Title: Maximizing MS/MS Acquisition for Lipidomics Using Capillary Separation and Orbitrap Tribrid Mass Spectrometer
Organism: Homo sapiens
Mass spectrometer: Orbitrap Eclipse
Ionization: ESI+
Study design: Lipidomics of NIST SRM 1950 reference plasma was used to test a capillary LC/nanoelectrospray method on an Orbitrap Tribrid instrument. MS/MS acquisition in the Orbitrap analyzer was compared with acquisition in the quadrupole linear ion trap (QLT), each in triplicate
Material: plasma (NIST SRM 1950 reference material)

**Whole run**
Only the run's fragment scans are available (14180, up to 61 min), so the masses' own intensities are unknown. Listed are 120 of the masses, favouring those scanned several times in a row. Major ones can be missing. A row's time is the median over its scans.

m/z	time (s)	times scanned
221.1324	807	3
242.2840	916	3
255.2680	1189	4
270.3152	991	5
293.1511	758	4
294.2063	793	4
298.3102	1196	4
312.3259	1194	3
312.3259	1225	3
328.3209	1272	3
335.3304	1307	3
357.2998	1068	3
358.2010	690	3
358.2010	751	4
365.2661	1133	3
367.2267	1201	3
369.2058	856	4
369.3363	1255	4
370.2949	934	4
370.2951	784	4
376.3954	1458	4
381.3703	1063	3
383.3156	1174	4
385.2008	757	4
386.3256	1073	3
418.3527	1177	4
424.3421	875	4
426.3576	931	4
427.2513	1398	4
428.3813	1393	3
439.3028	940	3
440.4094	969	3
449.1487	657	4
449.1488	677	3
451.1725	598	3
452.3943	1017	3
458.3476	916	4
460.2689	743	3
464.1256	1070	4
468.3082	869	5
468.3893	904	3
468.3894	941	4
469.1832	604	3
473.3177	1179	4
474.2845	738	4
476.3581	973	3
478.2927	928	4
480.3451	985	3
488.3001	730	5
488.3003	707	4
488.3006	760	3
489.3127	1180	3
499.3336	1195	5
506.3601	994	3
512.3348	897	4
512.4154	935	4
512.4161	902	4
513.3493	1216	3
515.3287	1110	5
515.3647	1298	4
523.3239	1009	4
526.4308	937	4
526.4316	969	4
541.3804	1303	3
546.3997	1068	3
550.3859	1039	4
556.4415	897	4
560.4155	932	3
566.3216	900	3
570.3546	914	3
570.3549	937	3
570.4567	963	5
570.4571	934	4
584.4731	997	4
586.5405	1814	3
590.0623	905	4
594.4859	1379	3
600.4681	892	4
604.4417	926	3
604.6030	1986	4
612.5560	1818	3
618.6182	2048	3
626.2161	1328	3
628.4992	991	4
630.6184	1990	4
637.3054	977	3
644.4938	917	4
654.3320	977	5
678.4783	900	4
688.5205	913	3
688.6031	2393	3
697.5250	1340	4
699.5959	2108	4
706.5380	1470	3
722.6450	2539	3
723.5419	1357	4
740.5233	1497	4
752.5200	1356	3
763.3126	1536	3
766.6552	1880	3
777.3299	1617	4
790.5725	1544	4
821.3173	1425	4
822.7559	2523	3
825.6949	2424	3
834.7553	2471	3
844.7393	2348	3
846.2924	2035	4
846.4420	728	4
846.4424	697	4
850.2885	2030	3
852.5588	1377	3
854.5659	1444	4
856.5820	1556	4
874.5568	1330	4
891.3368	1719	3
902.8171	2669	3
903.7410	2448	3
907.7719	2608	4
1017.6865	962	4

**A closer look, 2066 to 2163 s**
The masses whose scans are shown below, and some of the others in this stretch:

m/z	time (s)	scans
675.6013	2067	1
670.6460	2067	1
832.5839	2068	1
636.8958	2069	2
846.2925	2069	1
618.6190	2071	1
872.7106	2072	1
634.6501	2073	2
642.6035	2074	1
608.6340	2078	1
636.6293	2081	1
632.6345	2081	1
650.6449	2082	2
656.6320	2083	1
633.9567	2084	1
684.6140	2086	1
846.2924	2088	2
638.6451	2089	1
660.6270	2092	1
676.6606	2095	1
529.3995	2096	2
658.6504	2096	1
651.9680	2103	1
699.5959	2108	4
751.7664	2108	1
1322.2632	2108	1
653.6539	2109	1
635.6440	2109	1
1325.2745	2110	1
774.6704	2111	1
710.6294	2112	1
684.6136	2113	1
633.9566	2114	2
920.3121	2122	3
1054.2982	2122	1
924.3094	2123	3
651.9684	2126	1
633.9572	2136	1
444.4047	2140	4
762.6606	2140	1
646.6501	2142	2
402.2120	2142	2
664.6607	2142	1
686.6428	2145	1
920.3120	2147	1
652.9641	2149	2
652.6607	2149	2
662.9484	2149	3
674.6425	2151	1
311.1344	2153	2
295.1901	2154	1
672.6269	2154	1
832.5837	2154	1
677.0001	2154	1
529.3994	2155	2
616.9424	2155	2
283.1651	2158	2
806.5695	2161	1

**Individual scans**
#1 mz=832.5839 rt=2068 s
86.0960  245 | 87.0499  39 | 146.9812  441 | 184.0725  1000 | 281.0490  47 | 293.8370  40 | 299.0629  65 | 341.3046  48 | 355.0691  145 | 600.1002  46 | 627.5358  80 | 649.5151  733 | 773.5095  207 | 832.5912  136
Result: Ion formula C46H84NNaO8P+; adduct and structure open. Confidence 0.97. Likely class: Glycerophospholipids.
Peaks: 773.5095 C43H75NaO8P+ loss of C3H9N; 341.3046 C21H41O3+; 146.9812 C2H5NaO4P+; 86.0960 C5H12N+

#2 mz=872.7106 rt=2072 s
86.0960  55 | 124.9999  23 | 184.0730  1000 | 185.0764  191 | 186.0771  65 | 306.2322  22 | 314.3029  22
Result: Fragments are those of a phosphatidylcholine. Mass fits PC 42:1, C50H98NO8P, as [M+H]+. Sum composition; the individual chains are not resolved.
Peaks: 184.0730 C5H15NO4P+; 86.0960 C5H12N+

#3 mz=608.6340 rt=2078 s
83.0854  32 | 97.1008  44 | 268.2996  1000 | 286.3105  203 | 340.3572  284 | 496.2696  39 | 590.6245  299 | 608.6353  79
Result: Ion C40H82NO2+, likely [M+H]+ of C40H81NO2; structure open. Confidence 0.83.
Peaks: 608.6353 precursor; 340.3572 C22H46NO+; 286.3105 C18H40NO+; 268.2996 C18H38N+; 97.1008 C7H13+

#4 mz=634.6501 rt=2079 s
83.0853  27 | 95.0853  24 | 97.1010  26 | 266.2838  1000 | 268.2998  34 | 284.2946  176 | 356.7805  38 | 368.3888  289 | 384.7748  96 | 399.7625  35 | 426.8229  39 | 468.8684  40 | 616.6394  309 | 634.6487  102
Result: Ion formula C42H84NO2+; adduct and structure open. Confidence 1.00.
Peaks: 634.6487 precursor; 616.6394 C42H82NO+ loss of H2O; 368.3888 C24H50NO+; 284.2946 C18H38NO+; 266.2838 C18H36N+

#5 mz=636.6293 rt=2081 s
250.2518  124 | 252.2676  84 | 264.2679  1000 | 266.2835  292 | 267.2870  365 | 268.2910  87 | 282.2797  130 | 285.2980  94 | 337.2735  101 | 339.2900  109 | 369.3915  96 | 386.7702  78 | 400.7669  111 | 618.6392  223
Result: The fragments point to ceramide: Cer 18:1;O2/23:0, C41H81NO3, [M+H]+.
Peaks: 337.2735 C21H37O3+; 266.2835 C18H36N+; 264.2679 C18H34N+; 252.2676 C17H34N+; 250.2518 C17H32N+

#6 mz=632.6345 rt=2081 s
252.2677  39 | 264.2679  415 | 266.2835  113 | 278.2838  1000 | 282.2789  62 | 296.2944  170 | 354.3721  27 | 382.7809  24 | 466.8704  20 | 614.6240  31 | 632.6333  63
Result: [M+H-H2O]+ of Cer 42:1;O2, C42H83NO3 (rule-based lipid annotation).
Peaks: 632.6333 precursor; 296.2944 C19H38NO+; 282.2789 C18H36NO+; 278.2838 C19H36N+; 266.2835 C18H36N+; 264.2679 C18H34N+

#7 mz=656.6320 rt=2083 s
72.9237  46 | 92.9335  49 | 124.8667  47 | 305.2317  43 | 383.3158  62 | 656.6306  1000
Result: Ion formula probably C42H83NNaO2+. Another ion of the same compound would help confirm this.

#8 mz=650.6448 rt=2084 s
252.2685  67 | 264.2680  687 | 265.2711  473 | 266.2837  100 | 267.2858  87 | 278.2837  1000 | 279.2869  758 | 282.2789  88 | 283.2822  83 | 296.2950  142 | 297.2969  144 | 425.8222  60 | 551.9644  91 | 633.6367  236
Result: Fragments are those of a ceramide. Mass fits Cer 42:1;O2, C42H83NO3, as [M+H]+.
Peaks: 296.2950 C19H38NO+; 282.2789 C18H36NO+; 278.2837 C19H36N+; 266.2837 C18H36N+; 264.2680 C18H34N+; 252.2685 C17H34N+

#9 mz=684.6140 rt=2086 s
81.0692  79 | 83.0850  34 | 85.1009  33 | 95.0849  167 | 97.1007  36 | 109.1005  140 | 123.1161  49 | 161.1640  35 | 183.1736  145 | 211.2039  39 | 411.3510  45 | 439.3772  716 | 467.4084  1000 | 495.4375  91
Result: Lipid: TG 38:0 (C41H78O6, [M+NH4]+).
Peaks: 495.4375 C31H59O4+ loss of C10H23NO2; 467.4084 C29H55O4+; 439.3772 C27H51O4+; 183.1736 C12H23O+; 123.1161 C9H15+; 109.1005 C8H13+; 95.0849 C7H11+; 81.0692 C6H9+

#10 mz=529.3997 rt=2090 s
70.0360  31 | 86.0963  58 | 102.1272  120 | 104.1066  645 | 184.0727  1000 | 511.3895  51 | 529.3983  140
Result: Ranked ion formulas (unconfirmed): C32H53N2O4+, score 0.87. Under C32H53N2O4+: assigned ions: 511.3895 C32H51N2O3+, 104.1066 C5H14NO+, 102.1272 C6H16N+, 86.0963 C5H12N+.

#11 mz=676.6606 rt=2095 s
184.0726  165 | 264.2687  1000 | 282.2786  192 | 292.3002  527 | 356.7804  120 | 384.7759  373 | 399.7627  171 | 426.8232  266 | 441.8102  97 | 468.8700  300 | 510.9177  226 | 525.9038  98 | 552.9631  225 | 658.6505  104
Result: Fragments are those of a ceramide. Mass fits Cer 44:2;O2, C44H85NO3, as [M+H]+.
Peaks: 292.3002 C20H38N+; 282.2786 C18H36NO+; 264.2687 C18H34N+

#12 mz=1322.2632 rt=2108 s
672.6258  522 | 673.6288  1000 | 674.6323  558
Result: Ion formula probably C84H166N2NaO6+. Some main peaks are unassigned, so the spectrum may be mixed.

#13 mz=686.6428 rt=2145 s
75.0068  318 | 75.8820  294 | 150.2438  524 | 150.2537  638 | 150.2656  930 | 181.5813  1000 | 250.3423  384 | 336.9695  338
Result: Ion formula C43H85NNaO3+; adduct and structure open. Another ion of the same compound would help confirm this. Some main peaks are unassigned, so the spectrum may be mixed.

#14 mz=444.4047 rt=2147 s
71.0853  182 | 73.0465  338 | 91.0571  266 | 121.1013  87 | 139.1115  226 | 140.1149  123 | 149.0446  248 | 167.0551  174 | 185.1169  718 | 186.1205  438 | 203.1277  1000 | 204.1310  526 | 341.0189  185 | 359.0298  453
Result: Ion C26H54NO4+, likely [M+NH4]+ of C26H50O4; structure open. Some main peaks are unassigned, so the spectrum may be mixed.

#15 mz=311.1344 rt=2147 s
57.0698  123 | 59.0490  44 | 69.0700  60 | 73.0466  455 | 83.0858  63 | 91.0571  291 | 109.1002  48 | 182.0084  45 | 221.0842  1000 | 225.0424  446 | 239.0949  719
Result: Likely siloxane background ion. Confidence 0.95.

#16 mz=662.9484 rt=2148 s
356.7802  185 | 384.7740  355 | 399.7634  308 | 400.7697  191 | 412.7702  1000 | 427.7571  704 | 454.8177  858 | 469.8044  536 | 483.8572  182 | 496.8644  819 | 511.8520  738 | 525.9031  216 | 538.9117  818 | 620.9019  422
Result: Likely inorganic or metal-containing ion. Confidence 0.80.

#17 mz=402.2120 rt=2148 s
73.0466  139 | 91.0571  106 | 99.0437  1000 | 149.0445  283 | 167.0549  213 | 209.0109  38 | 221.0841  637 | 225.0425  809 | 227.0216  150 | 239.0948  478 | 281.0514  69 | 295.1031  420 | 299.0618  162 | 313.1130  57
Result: Likely siloxane background ion. Confidence 0.95.

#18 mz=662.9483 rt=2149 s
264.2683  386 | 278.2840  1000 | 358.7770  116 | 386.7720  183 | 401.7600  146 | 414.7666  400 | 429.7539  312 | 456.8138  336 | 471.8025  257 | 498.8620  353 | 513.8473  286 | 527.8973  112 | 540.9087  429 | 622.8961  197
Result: Likely inorganic or metal-containing ion. Confidence 0.80.

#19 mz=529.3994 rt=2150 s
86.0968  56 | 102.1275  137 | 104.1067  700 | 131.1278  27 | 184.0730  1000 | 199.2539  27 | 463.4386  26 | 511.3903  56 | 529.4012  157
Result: Ranked ion formulas (unconfirmed): C32H53N2O4+, score 0.87. Under C32H53N2O4+: fragment formulas: 104.1067 C5H14NO+, 102.1275 C6H16N+, 86.0968 C5H12N+.

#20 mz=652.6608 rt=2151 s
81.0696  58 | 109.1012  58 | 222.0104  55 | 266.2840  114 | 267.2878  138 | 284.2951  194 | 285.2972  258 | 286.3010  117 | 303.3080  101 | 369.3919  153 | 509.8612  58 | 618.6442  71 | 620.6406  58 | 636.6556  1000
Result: Ion formula C42H86NO3+; adduct and structure open. A better scan would help confirm this. Some main peaks are unassigned, so the spectrum may be mixed.

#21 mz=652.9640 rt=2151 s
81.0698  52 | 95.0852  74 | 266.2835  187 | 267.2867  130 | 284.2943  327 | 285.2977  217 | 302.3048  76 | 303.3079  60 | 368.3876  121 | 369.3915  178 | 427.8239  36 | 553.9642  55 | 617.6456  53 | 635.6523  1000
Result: By mass alone: 95.0852 C7H11+, 81.0698 C6H9+.

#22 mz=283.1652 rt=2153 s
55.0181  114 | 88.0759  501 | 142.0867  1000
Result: Ion formula probably C14H23N2O4+. Confidence 0.74.
Peaks: 142.0867 C7H12NO2+ loss of C7H11NO2; 88.0759 C4H10NO+ loss of C10H13NO3; 55.0181 C3H3O+

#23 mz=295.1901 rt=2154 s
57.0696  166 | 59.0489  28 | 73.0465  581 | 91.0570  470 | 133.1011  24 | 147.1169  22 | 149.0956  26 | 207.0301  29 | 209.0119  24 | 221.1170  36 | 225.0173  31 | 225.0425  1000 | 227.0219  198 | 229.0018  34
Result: Likely siloxane background ion. Confidence 0.95.

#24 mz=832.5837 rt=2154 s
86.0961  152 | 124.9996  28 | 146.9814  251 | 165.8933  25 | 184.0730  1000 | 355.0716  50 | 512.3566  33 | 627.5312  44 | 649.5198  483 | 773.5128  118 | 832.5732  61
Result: Ion formula probably C46H84NNaO8P+. Confidence 0.61. Likely class: Glycerophospholipids.
Peaks: 832.5732 precursor; 146.9814 C2H5NaO4P+; 86.0961 C5H12N+

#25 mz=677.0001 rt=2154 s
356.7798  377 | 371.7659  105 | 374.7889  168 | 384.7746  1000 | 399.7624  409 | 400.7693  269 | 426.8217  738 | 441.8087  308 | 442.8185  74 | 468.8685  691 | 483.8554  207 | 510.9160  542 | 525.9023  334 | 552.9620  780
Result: Likely inorganic or metal-containing ion. Confidence 0.80.

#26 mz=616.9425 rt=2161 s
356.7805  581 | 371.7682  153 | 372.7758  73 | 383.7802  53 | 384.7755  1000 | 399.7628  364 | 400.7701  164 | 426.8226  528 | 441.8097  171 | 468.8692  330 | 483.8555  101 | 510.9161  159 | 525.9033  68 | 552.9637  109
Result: Likely inorganic or metal-containing ion. Confidence 0.80.

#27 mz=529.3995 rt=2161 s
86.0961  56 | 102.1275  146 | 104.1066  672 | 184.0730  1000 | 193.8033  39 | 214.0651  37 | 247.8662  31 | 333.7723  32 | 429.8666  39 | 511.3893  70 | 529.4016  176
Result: Ranked ion formulas (unconfirmed): C32H53N2O4+, score 0.84. Under C32H53N2O4+: assigned ions: 511.3893 C32H51N2O3+, 104.1066 C5H14NO+, 102.1275 C6H16N+, 86.0961 C5H12N+.

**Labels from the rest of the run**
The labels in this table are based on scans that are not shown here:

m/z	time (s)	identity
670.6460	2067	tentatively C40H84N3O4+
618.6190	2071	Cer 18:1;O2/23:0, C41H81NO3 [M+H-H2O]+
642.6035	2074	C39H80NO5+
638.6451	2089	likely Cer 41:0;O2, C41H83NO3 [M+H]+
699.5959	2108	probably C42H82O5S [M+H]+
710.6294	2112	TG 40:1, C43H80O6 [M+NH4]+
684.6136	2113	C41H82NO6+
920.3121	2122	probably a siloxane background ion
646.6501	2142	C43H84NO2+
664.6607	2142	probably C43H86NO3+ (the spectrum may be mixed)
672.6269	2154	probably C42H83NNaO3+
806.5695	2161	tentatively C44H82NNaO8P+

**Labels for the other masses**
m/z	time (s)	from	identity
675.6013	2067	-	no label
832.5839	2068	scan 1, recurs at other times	C46H84NNaO8P+ (perhaps background, or a peak's tail)
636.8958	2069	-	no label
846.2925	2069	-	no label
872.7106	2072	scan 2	PC 42:1, C50H98NO8P [M+H]+
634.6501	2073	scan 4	C42H84NO2+
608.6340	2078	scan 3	probably C40H81NO2 [M+H]+
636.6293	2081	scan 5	Cer 18:1;O2/23:0, C41H81NO3 [M+H]+
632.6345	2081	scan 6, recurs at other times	Cer 42:1;O2, C42H83NO3 [M+H-H2O]+ (perhaps background, or a peak's tail)
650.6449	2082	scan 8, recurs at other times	Cer 42:1;O2, C42H83NO3 [M+H]+ (perhaps background, or a peak's tail)
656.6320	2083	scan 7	tentatively C42H83NNaO2+
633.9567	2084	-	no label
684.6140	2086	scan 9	TG 38:0, C41H78O6 [M+NH4]+
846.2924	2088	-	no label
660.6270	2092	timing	probably [M+Na]+ of the molecule that gives 638.6451 (likely Cer 41:0;O2)
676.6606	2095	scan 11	Cer 44:2;O2, C44H85NO3 [M+H]+
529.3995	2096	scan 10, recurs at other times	no label (perhaps background, or a peak's tail)
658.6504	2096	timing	probably [M+H-H2O]+ of the molecule that gives 676.6606 (Cer 44:2;O2)
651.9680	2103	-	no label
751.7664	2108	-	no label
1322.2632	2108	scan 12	tentatively C84H166N2NaO6+ (the spectrum may be mixed)
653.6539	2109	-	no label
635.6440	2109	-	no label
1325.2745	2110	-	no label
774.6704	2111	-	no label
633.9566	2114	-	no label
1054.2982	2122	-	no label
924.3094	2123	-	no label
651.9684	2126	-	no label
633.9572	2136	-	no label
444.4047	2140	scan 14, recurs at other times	probably C26H50O4 [M+NH4]+ (the spectrum may be mixed) (perhaps background, or a peak's tail)
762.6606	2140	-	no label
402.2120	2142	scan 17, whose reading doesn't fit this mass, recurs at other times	no label (perhaps background, or a peak's tail)
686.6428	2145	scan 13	probably C43H85NNaO3+ (the spectrum may be mixed)
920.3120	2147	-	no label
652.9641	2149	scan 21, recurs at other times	no label (perhaps background, or a peak's tail)
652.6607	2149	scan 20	probably C42H86NO3+ (the spectrum may be mixed)
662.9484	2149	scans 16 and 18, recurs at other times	probably an inorganic or metal-containing ion (perhaps background, or a peak's tail)
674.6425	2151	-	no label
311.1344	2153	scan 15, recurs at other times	probably a siloxane background ion (perhaps background, or a peak's tail)
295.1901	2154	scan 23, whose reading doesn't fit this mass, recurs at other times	no label (perhaps background, or a peak's tail)
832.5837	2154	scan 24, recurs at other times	tentatively C46H84NNaO8P+ (perhaps background, or a peak's tail)
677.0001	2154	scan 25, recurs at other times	probably an inorganic or metal-containing ion (perhaps background, or a peak's tail)
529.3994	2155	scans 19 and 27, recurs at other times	no label (perhaps background, or a peak's tail)
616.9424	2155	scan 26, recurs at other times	probably an inorganic or metal-containing ion (perhaps background, or a peak's tail)
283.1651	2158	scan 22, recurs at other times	tentatively C14H23N2O4+ (perhaps background, or a peak's tail)

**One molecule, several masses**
- At 2089 s, 2 masses probably come from one molecule, likely Cer 41:0;O2 (C41H83NO3): 638.6451 [M+H]+ and 660.6270 [M+Na]+.
- At 2095 s, 2 masses probably come from one molecule, Cer 44:2;O2 (C44H85NO3): 676.6606 [M+H]+ and 658.6504 [M+H-H2O]+.